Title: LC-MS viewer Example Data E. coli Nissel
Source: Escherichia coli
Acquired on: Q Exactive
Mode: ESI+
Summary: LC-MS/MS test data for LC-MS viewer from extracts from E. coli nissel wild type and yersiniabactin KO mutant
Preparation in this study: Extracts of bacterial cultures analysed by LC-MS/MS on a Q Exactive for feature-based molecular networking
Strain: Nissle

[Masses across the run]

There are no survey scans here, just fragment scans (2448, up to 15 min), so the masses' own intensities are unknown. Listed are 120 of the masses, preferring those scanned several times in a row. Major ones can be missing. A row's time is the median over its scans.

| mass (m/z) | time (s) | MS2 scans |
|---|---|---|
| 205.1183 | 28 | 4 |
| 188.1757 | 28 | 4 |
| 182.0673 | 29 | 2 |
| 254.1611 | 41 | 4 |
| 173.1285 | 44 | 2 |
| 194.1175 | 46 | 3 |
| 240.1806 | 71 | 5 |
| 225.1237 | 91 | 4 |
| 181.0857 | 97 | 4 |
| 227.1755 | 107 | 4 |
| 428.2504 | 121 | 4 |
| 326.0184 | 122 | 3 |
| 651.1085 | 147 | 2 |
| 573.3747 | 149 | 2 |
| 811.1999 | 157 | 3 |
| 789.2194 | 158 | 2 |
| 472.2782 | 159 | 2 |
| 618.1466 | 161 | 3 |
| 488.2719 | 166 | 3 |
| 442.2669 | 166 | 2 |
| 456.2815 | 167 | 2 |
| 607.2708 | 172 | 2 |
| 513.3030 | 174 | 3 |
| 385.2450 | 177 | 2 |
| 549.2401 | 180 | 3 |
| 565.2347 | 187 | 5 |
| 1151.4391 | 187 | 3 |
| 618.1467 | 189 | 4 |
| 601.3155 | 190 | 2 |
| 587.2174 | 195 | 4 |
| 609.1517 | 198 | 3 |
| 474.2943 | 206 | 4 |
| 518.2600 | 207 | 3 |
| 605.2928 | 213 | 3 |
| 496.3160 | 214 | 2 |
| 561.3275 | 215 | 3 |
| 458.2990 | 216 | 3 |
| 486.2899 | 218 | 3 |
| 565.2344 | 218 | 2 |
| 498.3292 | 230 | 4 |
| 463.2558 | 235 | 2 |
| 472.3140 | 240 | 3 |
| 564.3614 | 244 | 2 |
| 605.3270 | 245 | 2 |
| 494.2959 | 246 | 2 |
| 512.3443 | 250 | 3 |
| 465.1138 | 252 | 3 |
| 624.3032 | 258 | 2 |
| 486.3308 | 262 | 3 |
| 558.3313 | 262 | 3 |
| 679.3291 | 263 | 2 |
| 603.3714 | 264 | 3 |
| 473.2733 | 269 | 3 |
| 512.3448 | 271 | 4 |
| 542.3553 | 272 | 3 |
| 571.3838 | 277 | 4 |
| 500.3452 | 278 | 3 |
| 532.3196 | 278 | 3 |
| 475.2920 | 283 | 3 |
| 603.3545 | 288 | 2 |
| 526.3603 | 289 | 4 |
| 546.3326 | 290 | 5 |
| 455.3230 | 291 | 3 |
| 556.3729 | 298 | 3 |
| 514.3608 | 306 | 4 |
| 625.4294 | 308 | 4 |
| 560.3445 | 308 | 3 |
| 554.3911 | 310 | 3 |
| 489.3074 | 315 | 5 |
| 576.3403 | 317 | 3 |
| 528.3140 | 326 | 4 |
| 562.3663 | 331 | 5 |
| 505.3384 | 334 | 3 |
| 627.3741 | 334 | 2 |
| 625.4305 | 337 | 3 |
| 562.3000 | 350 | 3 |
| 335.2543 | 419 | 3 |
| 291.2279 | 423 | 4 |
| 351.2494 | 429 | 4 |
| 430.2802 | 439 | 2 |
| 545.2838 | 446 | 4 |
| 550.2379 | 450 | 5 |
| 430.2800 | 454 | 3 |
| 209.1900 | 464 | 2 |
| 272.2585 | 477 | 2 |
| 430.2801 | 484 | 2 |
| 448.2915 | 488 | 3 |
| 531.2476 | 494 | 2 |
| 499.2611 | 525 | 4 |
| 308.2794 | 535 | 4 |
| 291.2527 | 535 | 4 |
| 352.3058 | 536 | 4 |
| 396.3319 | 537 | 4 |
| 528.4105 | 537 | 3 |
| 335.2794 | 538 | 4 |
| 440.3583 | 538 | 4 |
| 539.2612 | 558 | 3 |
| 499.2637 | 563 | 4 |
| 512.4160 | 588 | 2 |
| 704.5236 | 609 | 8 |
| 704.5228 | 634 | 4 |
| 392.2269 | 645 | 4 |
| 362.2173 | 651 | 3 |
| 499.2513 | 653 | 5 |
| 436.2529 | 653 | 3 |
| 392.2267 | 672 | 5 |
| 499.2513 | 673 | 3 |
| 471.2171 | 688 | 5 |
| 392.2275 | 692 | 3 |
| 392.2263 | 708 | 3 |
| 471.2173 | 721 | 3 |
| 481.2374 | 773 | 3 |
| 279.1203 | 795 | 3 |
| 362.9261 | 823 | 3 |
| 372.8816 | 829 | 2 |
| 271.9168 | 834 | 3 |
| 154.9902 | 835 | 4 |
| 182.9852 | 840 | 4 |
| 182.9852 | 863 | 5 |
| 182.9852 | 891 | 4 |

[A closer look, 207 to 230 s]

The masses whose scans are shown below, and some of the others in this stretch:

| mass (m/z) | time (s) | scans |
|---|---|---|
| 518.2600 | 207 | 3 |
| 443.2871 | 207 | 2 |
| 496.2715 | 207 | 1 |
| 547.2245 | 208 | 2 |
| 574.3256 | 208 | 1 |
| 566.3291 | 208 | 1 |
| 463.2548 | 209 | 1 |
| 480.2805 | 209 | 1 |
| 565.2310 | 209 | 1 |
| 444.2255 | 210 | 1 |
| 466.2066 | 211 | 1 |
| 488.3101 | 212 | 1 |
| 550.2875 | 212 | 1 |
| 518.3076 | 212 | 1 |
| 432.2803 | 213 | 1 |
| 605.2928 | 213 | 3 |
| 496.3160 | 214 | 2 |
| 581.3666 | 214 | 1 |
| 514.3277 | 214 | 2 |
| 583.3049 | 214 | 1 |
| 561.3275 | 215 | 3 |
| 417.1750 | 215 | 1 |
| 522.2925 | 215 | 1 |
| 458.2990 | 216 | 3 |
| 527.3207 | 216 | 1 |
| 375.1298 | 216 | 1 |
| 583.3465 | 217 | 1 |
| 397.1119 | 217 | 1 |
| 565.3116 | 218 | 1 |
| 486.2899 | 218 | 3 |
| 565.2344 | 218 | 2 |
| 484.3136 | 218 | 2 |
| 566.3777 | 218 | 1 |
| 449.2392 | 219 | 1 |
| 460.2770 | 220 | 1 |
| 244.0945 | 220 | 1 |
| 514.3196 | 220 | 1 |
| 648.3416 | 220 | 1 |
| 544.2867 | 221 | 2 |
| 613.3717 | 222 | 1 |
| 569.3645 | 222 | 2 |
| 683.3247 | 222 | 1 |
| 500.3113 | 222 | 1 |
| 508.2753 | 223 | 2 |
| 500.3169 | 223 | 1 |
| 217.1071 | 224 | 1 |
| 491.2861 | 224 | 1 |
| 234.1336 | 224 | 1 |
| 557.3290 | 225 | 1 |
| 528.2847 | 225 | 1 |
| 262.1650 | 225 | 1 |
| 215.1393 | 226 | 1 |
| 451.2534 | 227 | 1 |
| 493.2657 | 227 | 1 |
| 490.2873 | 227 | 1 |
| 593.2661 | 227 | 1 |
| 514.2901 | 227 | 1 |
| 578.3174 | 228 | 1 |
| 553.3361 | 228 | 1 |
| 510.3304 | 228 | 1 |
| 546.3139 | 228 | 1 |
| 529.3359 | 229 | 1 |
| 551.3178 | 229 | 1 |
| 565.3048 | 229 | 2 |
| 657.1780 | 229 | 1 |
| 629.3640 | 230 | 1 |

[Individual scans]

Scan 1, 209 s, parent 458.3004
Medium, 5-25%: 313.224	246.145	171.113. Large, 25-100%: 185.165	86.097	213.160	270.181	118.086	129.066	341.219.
C21H40N5O6+; most likely C21H39N5O6 as [M+H]+. No structure assigned.
Peak formulas, by exact mass: 341.219 = C16H29N4O4+ (C5H11NO2 lost) | 313.224 = C15H29N4O3+ (C6H11NO3 lost) | 270.181 = C13H24N3O3+ (C8H16N2O3 lost) | 246.145 = C10H20N3O4+ | 213.160 = C11H21N2O2+ | 185.165 = C10H21N2O+ | 171.113 = C8H15N2O2+ | 129.066 = C5H9N2O2+ | 118.086 = C5H12NO2+ | 86.097 = C5H12N+

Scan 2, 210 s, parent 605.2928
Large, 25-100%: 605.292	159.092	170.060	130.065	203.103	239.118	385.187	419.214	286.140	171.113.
C28H41N6O9+; most likely C28H40N6O9 as [M+H]+. No structure assigned. Likely class: Polypeptides.
Peak formulas, by exact mass: 605.292 = C28H41N6O9+ (precursor) | 419.214 = C17H31N4O8+ (C11H10N2O lost) | 286.140 = C12H20N3O5+ | 239.118 = C15H15N2O+ | 203.103 = C8H15N2O4+ | 171.113 = C8H15N2O2+ | 170.060 = C11H8NO+ | 159.092 = C10H11N2+ | 130.065 = C9H8N+
Possible structures for C28H40N6O9 [M+H]+ (probability): CC(O)C(NC(=O)C(NC(=O)C(NC(=O)C1CCCN1C(=O)C(N)Cc1c[nH]c2ccccc12)C(C)O)C(C)O)C(=O)O (in silico) 0.21 | not listed 0.79

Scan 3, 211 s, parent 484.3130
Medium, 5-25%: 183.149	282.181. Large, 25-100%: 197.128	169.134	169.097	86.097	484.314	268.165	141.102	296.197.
C23H42N5O6+; most likely C23H41N5O6 as [M+H]+. No structure assigned.
Peak formulas, by exact mass: 484.314 = C23H42N5O6+ (precursor) | 296.197 = C15H26N3O3+ (C8H16N2O3 lost) | 282.181 = C14H24N3O3+ | 268.165 = C13H22N3O3+ | 197.128 = C10H17N2O2+ | 183.149 = C10H19N2O+ | 169.134 = C9H17N2O+ | 169.097 = C8H13N2O2+ | 141.102 = C7H13N2O+ | 86.097 = C5H12N+

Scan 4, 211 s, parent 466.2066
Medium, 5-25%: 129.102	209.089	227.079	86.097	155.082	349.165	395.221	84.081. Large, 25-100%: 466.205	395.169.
C22H29N5NaO5+; most likely C22H29N5O5 as [M+Na]+. No structure assigned. Likely class: Polypeptides. This ion alone may not settle the call.
Peak formulas, by exact mass: 466.205 = C22H29N5NaO5+ (precursor) | 395.169 = C19H24N4NaO4+ (C3H5NO lost) | 209.089 = C8H14N2NaO3+ | 155.082 = C7H11N2O2+ | 129.102 = C6H13N2O+ | 86.097 = C5H12N+ | 84.081 = C5H10N+

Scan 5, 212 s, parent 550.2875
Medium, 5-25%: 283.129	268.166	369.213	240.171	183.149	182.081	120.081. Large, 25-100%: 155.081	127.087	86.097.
C26H40N5O8+; most likely C26H39N5O8 as [M+H]+. No structure assigned.
Peak formulas, by exact mass: 369.213 = C17H29N4O5+ (C9H11NO3 lost) | 283.129 = C13H19N2O5+ | 268.166 = C13H22N3O3+ | 240.171 = C12H22N3O2+ | 183.149 = C10H19N2O+ | 182.081 = C9H12NO3+ | 155.081 = C7H11N2O2+ | 127.087 = C6H11N2O+ | 120.081 = C8H10N+ | 86.097 = C5H12N+

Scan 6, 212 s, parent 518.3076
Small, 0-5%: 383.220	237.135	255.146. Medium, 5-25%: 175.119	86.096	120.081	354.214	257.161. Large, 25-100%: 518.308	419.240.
C25H40N7O5+; most likely C25H39N7O5 as [M+H]+. No structure assigned.
Peak formulas, by exact mass: 518.308 = C25H40N7O5+ (precursor) | 419.240 = C20H31N6O4+ (C5H9NO lost) | 354.214 = C16H28N5O4+ (C9H12N2O lost) | 257.161 = C11H21N4O3+ | 255.146 = C11H19N4O3+ | 237.135 = C11H17N4O2+ | 175.119 = C6H15N4O2+ | 120.081 = C8H10N+ | 86.096 = C5H12N+
Possible structures for C25H39N7O5 [M+H]+ (probability): CC(C)C(NC(=O)C(CCCNC(=N)N)NC(=O)C1CCCN1C(=O)C(N)Cc1ccccc1)C(=O)O (in silico) 0.14 | not listed 0.86

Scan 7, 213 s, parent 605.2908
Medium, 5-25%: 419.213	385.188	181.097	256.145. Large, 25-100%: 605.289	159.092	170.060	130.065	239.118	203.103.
Fragments with one fitting formula: 159.092 C10H11N2+, 130.065 C9H8N+. Commonly read as 159.092 (tryptophan immonium), 130.065 (indole methylene), though other structures fit. Ranked ion formulas (unconfirmed): C28H41N6O9+, score 0.08.

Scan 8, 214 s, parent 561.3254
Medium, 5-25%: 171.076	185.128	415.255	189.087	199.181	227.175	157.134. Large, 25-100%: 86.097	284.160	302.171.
C24H45N6O9+; most likely C24H44N6O9 as [M+H]+. No structure assigned. Likely class: Carboxylic acids and derivatives.
Peak formulas, by exact mass: 415.255 = C19H35N4O6+ (C5H10N2O3 lost) | 302.171 = C13H24N3O5+ | 284.160 = C13H22N3O4+ | 227.175 = C12H23N2O2+ | 199.181 = C11H23N2O+ | 189.087 = C7H13N2O4+ | 185.128 = C9H17N2O2+ | 171.076 = C7H11N2O3+ | 157.134 = C8H17N2O+ | 86.097 = C5H12N+

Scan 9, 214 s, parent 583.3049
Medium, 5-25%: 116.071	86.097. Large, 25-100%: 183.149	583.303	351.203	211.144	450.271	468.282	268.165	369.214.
C24H44N6NaO9+; most likely C24H44N6O9 as [M+Na]+. No structure assigned. This ion alone may not settle the call.
Peak formulas, by exact mass: 583.303 = C24H44N6NaO9+ (precursor) | 268.165 = C13H22N3O3+ | 211.144 = C11H19N2O2+ | 183.149 = C10H19N2O+ | 116.071 = C5H10NO2+ | 86.097 = C5H12N+

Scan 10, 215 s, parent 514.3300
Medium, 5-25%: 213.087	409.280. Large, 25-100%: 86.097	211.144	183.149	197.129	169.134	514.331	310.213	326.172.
Fragments with one fitting formula: 169.134 C9H17N2O+, 86.097 C5H12N+. Commonly read as 86.097 (leucine or isoleucine immonium), though other structures fit. Ranked ion formulas (unconfirmed): C26H48N3O5S+, score 0.12.

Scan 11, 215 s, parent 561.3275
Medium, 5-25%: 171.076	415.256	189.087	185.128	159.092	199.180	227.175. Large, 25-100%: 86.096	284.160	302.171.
C24H45N6O9+; most likely C24H44N6O9 as [M+H]+. No structure assigned.
Peak formulas, by exact mass: 415.256 = C19H35N4O6+ (C5H10N2O3 lost) | 302.171 = C13H24N3O5+ | 284.160 = C13H22N3O4+ | 227.175 = C12H23N2O2+ | 199.180 = C11H23N2O+ | 189.087 = C7H13N2O4+ | 185.128 = C9H17N2O2+ | 171.076 = C7H11N2O3+ | 159.092 = C10H11N2+ | 86.096 = C5H12N+

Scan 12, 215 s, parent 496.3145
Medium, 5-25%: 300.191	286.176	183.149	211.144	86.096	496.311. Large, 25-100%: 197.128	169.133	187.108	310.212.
Fragments with one fitting formula: 86.096 C5H12N+.

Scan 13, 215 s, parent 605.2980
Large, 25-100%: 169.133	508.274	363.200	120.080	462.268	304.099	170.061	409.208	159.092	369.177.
Comes out with scan 8, and together they fit one molecule, C24H44N6O9, as [M+H]+ there and [M+2Na-H]+ here. From this scan alone: Fragments with one fitting formula: 159.092 C10H11N2+, 120.080 C8H10N+. Commonly read as 159.092 (tryptophan immonium), 120.080 (phenylalanine immonium), though other structures fit.

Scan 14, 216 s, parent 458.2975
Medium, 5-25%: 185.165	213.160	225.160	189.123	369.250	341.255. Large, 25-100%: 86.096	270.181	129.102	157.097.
C21H40N5O6+; most likely C21H39N5O6 as [M+H]+. No structure assigned.
Peak formulas, by exact mass: 369.250 = C18H33N4O4+ (C3H7NO2 lost) | 341.255 = C17H33N4O3+ (C4H7NO3 lost) | 270.181 = C13H24N3O3+ (C8H16N2O3 lost) | 225.160 = C12H21N2O2+ | 213.160 = C11H21N2O2+ | 189.123 = C8H17N2O3+ | 185.165 = C10H21N2O+ | 157.097 = C7H13N2O2+ | 129.102 = C6H13N2O+ | 86.096 = C5H12N+

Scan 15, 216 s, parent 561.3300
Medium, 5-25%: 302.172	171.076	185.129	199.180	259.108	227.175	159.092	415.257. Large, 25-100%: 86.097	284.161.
Fragments with one fitting formula: 171.076 C7H11N2O3+, 159.092 C10H11N2+, 86.097 C5H12N+. Commonly read as 86.097 (leucine or isoleucine immonium), though other structures fit.

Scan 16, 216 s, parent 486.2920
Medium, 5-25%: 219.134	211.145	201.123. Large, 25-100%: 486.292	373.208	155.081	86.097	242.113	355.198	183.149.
C22H40N5O7+; most likely C22H39N5O7 as [M+H]+. No structure assigned.
Peak formulas, by exact mass: 486.292 = C22H40N5O7+ (precursor) | 373.208 = C16H29N4O6+ (C6H11NO lost) | 355.198 = C16H27N4O5+ (C6H13NO2 lost) | 242.113 = C10H16N3O4+ | 219.134 = C9H19N2O4+ | 211.145 = C11H19N2O2+ | 201.123 = C9H17N2O3+ | 183.149 = C10H19N2O+ | 155.081 = C7H11N2O2+ | 86.097 = C5H12N+

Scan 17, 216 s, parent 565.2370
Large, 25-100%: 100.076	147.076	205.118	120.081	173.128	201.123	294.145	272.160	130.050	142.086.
Likely Aerobactin, CC(=O)N(O)CCCCC(NC(=O)CC(O)(CC(=O)NC(CCCCN(O)C(C)=O)C(=O)O)C(=O)O)C(=O)O (C22H36N4O13, [M+H]+). Likely class: Carboxylic acids and derivatives.
Peak formulas, by exact mass: 294.145 = C14H20N3O4+ | 272.160 = C12H22N3O4+ | 205.118 = C8H17N2O4+ from *NC(CCCCN(O)C(C)=O)C(=O)O | 201.123 = C9H17N2O3+ | 173.128 = C8H17N2O2+ | 147.076 = C5H11N2O3+ | 142.086 = C7H12NO2+ | 130.050 = C5H8NO3+ | 120.081 = C8H10N+ | 100.076 = C5H10NO+
Possible structures for C22H36N4O13 [M+H]+ (probability): Aerobactin, CC(=O)N(O)CCCCC(NC(=O)CC(O)(CC(=O)NC(CCCCN(O)C(C)=O)C(=O)O)C(=O)O)C(=O)O 0.79 | not listed 0.21

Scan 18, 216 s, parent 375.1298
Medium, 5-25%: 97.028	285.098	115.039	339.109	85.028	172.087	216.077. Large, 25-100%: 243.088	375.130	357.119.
C17H19N4O6+; most likely C17H18N4O6 as [M+H]+. No structure assigned.
Peak formulas, by exact mass: 375.130 = C17H19N4O6+ (precursor) | 357.119 = C17H17N4O5+ (H2O lost) | 339.109 = C17H15N4O4+ (2 H2O lost) | 285.098 = C14H13N4O3+ (C3H6O3 lost) | 243.088 = C12H11N4O2+ (C5H8O4 lost) | 216.077 = C11H10N3O2+ (C6H9NO4 lost) | 172.087 = C10H10N3+ | 115.039 = C5H7O3+ | 97.028 = C5H5O2+ | 85.028 = C4H5O2+

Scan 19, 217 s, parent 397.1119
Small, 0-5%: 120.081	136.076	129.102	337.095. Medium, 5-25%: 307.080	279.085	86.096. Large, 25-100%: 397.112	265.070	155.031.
Comes out with scan 18, and the two masses fit one molecule, C17H18N4O6, as [M+H]+ there and [M+Na]+ here. That would make the ion C17H18N4NaO6+.
Peak formulas, by exact mass: 397.112 = C17H18N4NaO6+ (precursor) | 307.080 = C14H12N4NaO3+ (C3H6O3 lost) | 265.070 = C12H10N4NaO2+ (C5H8O4 lost) | 155.031 = C5H8NaO4+ | 120.081 = C8H10N+ | 86.096 = C5H12N+
Possible structures for C17H18N4O6 [M+Na]+ (probability): Cc1cc2nc3c(=O)[nH]c(=O)nc-3n(CC(O)C(O)C(=O)CO)c2cc1C 0.23 | not listed 0.77

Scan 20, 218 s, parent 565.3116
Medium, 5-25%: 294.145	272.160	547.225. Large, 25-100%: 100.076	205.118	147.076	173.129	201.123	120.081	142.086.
Fragments with one fitting formula: 173.129 C8H17N2O2+, 147.076 C5H11N2O3+, 142.086 C7H12NO2+, 120.081 C8H10N+, 100.076 C5H10NO+. Commonly read as 120.081 (phenylalanine immonium), though other structures fit. Ranked ion formulas (unconfirmed): C29H45N2O9+, score 0.27.

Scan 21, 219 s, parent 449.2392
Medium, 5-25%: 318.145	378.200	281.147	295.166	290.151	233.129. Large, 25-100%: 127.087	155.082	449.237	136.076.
C22H33N4O6+; most likely C22H32N4O6 as [M+H]+. No structure assigned.
Peak formulas, by exact mass: 449.237 = C22H33N4O6+ (precursor) | 318.145 = C16H20N3O4+ (C6H13NO2 lost) | 295.166 = C15H23N2O4+ (C7H10N2O2 lost) | 290.151 = C15H20N3O3+ (C7H13NO3 lost) | 281.147 = C9H21N4O6+ (C13H12 lost) | 233.129 = C13H17N2O2+ | 155.082 = C7H11N2O2+ | 136.076 = C8H10NO+ | 127.087 = C6H11N2O+
Possible structures for C22H32N4O6 [M+H]+ (probability): CCC(C)C(NC(=O)C(Cc1ccc(O)cc1)NC(=O)C1CCCN1C(=O)CN)C(=O)O (in silico) 0.09 | CC(C)CC(NC(=O)C(Cc1ccc(O)cc1)NC(=O)C1CCCN1C(=O)CN)C(=O)O (in silico) 0.06 | not listed 0.85

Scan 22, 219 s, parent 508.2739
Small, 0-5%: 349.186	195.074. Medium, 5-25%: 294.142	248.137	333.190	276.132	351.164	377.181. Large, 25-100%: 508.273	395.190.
C22H39N5NaO7+; most likely C22H39N5O7 as [M+Na]+. No structure assigned.
Peak formulas, by exact mass: 508.273 = C22H39N5NaO7+ (precursor) | 395.190 = C16H28N4NaO6+ (C6H11NO lost) | 351.164 = C14H24N4NaO5+ (C8H15NO2 lost) | 276.132 = C12H19N3NaO3+ | 248.137 = C11H19N3NaO2+ | 195.074 = C7H12N2NaO3+

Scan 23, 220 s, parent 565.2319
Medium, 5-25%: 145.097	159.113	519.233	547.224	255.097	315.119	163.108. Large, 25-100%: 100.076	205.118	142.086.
Aerobactin, C22H36N4O13, [M+H]+, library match (level 2). SMILES CC(=O)N(O)CCCCC(NC(=O)CC(O)(CC(=O)NC(CCCCN(O)C(C)=O)C(=O)O)C(=O)O)C(=O)O.
Peak formulas, by exact mass: 547.224 = C22H35N4O12+ (H2O lost) | 315.119 = C13H19N2O7+ | 255.097 = C11H15N2O5+ | 205.118 = C8H17N2O4+ from *NC(CCCCN(O)C(C)=O)C(=O)O | 163.108 = C6H15N2O3+ | 159.113 = C7H15N2O2+ | 145.097 = C6H13N2O2+ | 142.086 = C7H12NO2+ | 100.076 = C5H10NO+

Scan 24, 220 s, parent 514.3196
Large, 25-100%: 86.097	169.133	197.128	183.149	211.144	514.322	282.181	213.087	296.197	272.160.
Fragments with one fitting formula: 86.097 C5H12N+. Commonly read as 86.097 (leucine or isoleucine immonium), though other structures fit.

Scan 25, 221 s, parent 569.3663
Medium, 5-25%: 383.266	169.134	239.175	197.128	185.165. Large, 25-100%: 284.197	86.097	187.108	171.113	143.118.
C27H49N6O7+; most likely C27H48N6O7 as [M+H]+. No structure assigned.
Peak formulas, by exact mass: 383.266 = C19H35N4O4+ (C8H14N2O3 lost) | 284.197 = C14H26N3O3+ | 239.175 = C13H23N2O2+ | 197.128 = C10H17N2O2+ | 187.108 = C8H15N2O3+ | 185.165 = C10H21N2O+ | 171.113 = C8H15N2O2+ | 169.134 = C9H17N2O+ | 143.118 = C7H15N2O+ | 86.097 = C5H12N+

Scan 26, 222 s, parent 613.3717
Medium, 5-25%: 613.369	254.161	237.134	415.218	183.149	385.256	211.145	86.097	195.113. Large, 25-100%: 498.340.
Fragments with one fitting formula: 86.097 C5H12N+.

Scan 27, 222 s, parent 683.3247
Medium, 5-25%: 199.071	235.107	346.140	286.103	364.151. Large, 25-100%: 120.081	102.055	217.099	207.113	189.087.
Fragments with one fitting formula: 120.081 C8H10N+, 102.055 C4H8NO2+. Commonly read as 120.081 (phenylalanine immonium), though other structures fit.

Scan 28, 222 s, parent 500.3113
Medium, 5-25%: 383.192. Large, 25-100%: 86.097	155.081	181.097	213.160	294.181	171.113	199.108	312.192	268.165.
Fragments with one fitting formula: 171.113 C8H15N2O2+, 86.097 C5H12N+. Commonly read as 86.097 (leucine or isoleucine immonium), though other structures fit. Ranked ion formulas (unconfirmed): C28H42N3O5+, score 0.09.

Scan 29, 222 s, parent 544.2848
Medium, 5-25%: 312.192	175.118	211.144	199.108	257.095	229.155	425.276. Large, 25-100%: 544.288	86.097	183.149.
Fragments with one fitting formula: 86.097 C5H12N+. Commonly read as 86.097 (leucine or isoleucine immonium), though other structures fit. Ranked ion formulas (unconfirmed): C29H42N3O5S+, score 0.11.

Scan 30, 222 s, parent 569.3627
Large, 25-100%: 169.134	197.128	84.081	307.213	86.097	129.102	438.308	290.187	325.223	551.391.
C27H49N6O7+; most likely C27H48N6O7 as [M+H]+. No structure assigned. A better scan would help confirm this.
Peak formulas, by exact mass: 438.308 = C22H40N5O4+ (C5H9NO3 lost) | 290.187 = C16H24N3O2+ | 197.128 = C10H17N2O2+ | 169.134 = C9H17N2O+ | 129.102 = C6H13N2O+ | 86.097 = C5H12N+ | 84.081 = C5H10N+

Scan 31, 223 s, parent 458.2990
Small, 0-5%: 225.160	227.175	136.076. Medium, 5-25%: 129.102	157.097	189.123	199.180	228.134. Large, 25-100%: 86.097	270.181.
C21H40N5O6+; most likely C21H39N5O6 as [M+H]+. No structure assigned. Likely class: Carboxylic acids and derivatives.
Peak formulas, by exact mass: 270.181 = C13H24N3O3+ (C8H16N2O3 lost) | 228.134 = C10H18N3O3+ | 227.175 = C12H23N2O2+ | 225.160 = C12H21N2O2+ | 199.180 = C11H23N2O+ | 189.123 = C8H17N2O3+ | 157.097 = C7H13N2O2+ | 136.076 = C8H10NO+ | 129.102 = C6H13N2O+ | 86.097 = C5H12N+

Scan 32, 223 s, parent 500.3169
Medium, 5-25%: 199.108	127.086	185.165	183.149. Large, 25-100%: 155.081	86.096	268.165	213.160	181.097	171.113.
Fragments with one fitting formula: 155.081 C7H11N2O2+, 86.096 C5H12N+. Commonly read as 86.096 (leucine or isoleucine immonium), though other structures fit. Ranked ion formulas (unconfirmed): C25H46N3O5S+, score 0.11.

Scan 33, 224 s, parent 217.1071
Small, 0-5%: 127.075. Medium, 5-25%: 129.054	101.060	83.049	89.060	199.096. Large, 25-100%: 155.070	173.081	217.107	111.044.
Ion formula C10H17O5+; adduct and structure open.
Peak formulas, by exact mass: 217.107 = C10H17O5+ (precursor) | 199.096 = C10H15O4+ (H2O lost) | 173.081 = C8H13O4+ (C2H4O lost) | 155.070 = C8H11O3+ (C2H6O2 lost) | 129.054 = C6H9O3+ (C4H8O2 lost) | 127.075 = C7H11O2+ (C3H6O3 lost) | 111.044 = C6H7O2+ (C4H10O3 lost) | 101.060 = C5H9O2+ (C5H8O3 lost) | 89.060 = C4H9O2+ (C6H8O3 lost) | 83.049 = C5H7O+ (C5H10O4 lost)

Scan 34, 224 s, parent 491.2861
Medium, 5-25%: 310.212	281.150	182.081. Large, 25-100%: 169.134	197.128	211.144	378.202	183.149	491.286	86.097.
C25H39N4O6+; most likely C25H38N4O6 as [M+H]+. No structure assigned.
Peak formulas, by exact mass: 491.286 = C25H39N4O6+ (precursor) | 378.202 = C19H28N3O5+ (C6H11NO lost) | 310.212 = C16H28N3O3+ (C9H11NO3 lost) | 281.150 = C14H21N2O4+ | 211.144 = C11H19N2O2+ | 197.128 = C10H17N2O2+ | 183.149 = C10H19N2O+ | 182.081 = C9H12NO3+ | 169.134 = C9H17N2O+ | 86.097 = C5H12N+
Possible structures for C25H38N4O6 [M+H]+ (probability): CC(C)CC(N)C(=O)N1CCCC1C(=O)NC(C(=O)NC(Cc1ccc(O)cc1)C(=O)O)C(C)C (in silico) 0.06 | CCC(C)C(N)C(=O)N1CCCC1C(=O)NC(C(=O)NC(Cc1ccc(O)cc1)C(=O)O)C(C)C (in silico) 0.06 | not listed 0.88

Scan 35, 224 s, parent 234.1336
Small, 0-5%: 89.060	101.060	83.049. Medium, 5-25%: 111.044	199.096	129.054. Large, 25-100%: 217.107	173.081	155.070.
Ion formula C10H20NO5+; adduct and structure open.
Peak formulas, by exact mass: 217.107 = C10H17O5+ (NH3 lost) | 199.096 = C10H15O4+ (H2O + NH3 lost) | 173.081 = C8H13O4+ (C2H7NO lost) | 155.070 = C8H11O3+ | 129.054 = C6H9O3+ (C4H11NO2 lost) | 111.044 = C6H7O2+

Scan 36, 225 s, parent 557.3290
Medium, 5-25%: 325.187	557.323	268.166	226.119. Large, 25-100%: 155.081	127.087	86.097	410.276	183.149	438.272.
Fragments with one fitting formula: 155.081 C7H11N2O2+, 127.087 C6H11N2O+, 86.097 C5H12N+. Commonly read as 86.097 (leucine or isoleucine immonium), though other structures fit. Ranked ion formulas (unconfirmed): C25H45N6O8+, score 0.40.

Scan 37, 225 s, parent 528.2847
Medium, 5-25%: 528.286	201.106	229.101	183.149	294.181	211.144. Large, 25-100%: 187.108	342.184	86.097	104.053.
Fragments with one fitting formula: 86.097 C5H12N+. Commonly read as 86.097 (leucine or isoleucine immonium), though other structures fit.

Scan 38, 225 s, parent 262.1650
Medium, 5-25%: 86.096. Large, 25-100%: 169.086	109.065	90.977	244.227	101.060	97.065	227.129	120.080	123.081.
Tentative composition C12H24NO5+.
Peak formulas, by exact mass: 169.086 = C9H13O3+ | 123.081 = C8H11O+ | 120.080 = C8H10N+ | 109.065 = C7H9O+ | 101.060 = C5H9O2+ (C7H15NO3 lost) | 97.065 = C6H9O+ (C6H15NO4 lost) | 86.096 = C5H12N+ (C7H12O5 lost)

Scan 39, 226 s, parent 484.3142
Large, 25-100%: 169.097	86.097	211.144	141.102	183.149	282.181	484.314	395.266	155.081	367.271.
C23H42N5O6+; most likely C23H41N5O6 as [M+H]+. No structure assigned. Likely class: Polypeptides.
Peak formulas, by exact mass: 484.314 = C23H42N5O6+ (precursor) | 395.266 = C20H35N4O4+ (C3H7NO2 lost) | 367.271 = C19H35N4O3+ (C4H7NO3 lost) | 282.181 = C14H24N3O3+ | 211.144 = C11H19N2O2+ | 183.149 = C10H19N2O+ | 169.097 = C8H13N2O2+ | 155.081 = C7H11N2O2+ | 141.102 = C7H13N2O+ | 86.097 = C5H12N+

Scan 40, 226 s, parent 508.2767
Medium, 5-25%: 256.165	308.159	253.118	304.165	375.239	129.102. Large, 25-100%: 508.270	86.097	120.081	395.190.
Fragments with one fitting formula: 120.081 C8H10N+, 86.097 C5H12N+. Commonly read as 120.081 (phenylalanine immonium), 86.097 (leucine or isoleucine immonium), though other structures fit.

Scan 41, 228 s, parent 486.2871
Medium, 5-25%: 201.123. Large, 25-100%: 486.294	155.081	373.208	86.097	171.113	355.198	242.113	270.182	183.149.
Fragments with one fitting formula: 155.081 C7H11N2O2+, 86.097 C5H12N+. Commonly read as 86.097 (leucine or isoleucine immonium), though other structures fit.

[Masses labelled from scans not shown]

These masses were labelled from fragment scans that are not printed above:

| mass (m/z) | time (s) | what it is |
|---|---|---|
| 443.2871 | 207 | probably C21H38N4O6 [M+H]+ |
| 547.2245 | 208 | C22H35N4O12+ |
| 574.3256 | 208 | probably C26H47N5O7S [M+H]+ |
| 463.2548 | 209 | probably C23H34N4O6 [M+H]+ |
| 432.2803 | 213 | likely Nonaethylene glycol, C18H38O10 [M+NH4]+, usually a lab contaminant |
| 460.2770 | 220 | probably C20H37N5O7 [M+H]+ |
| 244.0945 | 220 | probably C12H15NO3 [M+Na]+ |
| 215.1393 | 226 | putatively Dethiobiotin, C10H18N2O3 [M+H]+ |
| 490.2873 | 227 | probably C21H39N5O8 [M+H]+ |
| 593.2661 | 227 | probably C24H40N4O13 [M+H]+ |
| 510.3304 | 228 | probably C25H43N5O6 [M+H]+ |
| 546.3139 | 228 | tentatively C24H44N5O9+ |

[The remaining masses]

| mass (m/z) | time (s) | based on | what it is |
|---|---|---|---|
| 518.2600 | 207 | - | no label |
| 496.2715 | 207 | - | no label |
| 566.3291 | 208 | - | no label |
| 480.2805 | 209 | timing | probably [M+NH4]+ of the molecule that gives 463.2548 (C23H34N4O6) |
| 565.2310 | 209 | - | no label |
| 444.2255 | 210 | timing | probably [M+H]+ of the molecule that gives 466.2066 (C22H29N5O5) |
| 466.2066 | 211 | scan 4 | probably C22H29N5O5 [M+Na]+ |
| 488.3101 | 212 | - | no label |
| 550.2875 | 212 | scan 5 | probably C26H39N5O8 [M+H]+ |
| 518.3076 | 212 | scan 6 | probably C25H39N7O5 [M+H]+ |
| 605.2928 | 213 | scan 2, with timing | probably C28H40N6O9 [M+H]+, though it may just be [M+2Na-H]+ of the molecule that gives 561.3275 (C24H44N6O9) |
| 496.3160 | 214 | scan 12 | no label |
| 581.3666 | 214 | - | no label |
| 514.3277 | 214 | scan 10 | no label |
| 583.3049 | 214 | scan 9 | probably C24H44N6O9 [M+Na]+ |
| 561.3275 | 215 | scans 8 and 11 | probably C24H44N6O9 [M+H]+ |
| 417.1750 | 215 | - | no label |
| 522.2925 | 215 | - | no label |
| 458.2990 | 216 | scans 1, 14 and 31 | probably C21H39N5O6 [M+H]+ |
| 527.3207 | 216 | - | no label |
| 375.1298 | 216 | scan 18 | probably C17H18N4O6 [M+H]+ |
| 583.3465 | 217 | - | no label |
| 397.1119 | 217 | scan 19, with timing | probably [M+Na]+ of the molecule that gives 375.1298 (C17H18N4O6) |
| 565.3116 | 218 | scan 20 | no label |
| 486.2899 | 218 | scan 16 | probably C22H39N5O7 [M+H]+ |
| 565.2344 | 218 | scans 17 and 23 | likely Aerobactin, C22H36N4O13 [M+H]+ |
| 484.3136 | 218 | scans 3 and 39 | probably C23H41N5O6 [M+H]+ |
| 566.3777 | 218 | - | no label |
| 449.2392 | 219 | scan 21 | probably C22H32N4O6 [M+H]+ |
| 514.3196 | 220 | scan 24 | no label |
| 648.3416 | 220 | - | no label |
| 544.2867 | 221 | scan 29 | no label |
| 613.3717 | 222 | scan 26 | no label |
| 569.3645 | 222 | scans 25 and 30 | probably C27H48N6O7 [M+H]+ |
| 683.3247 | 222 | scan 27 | no label |
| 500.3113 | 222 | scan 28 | no label |
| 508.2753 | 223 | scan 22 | probably C22H39N5O7 [M+Na]+ |
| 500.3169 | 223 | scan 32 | no label |
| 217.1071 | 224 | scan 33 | C10H17O5+ |
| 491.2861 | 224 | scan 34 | probably C25H38N4O6 [M+H]+ |
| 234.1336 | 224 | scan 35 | C10H20NO5+ |
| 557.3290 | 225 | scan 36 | no label |
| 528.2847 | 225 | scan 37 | no label |
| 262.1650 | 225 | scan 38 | tentatively C12H24NO5+ |
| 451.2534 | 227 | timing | probably [2M+Na]+ of the molecule that gives 215.1393 (putatively Dethiobiotin) |
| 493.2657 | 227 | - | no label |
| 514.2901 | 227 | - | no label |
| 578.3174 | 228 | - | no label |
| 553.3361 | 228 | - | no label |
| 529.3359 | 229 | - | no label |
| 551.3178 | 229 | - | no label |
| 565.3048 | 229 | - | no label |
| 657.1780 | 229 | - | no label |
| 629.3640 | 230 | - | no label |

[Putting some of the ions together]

- At 209 s, 2 masses probably come from one molecule, C23H34N4O6: 463.2548 [M+H]+ and 480.2805 [M+NH4]+.
- At 211 s, 2 masses probably come from one molecule, C22H29N5O5: 466.2066 [M+Na]+ and 444.2255 [M+H]+.
- At 216 s, 2 masses probably come from one molecule, C17H18N4O6: 375.1298 [M+H]+ and 397.1119 [M+Na]+.
- At 226 s, 2 masses probably come from one molecule, putatively Dethiobiotin (C10H18N2O3): 215.1393 [M+H]+ and 451.2534 [2M+Na]+.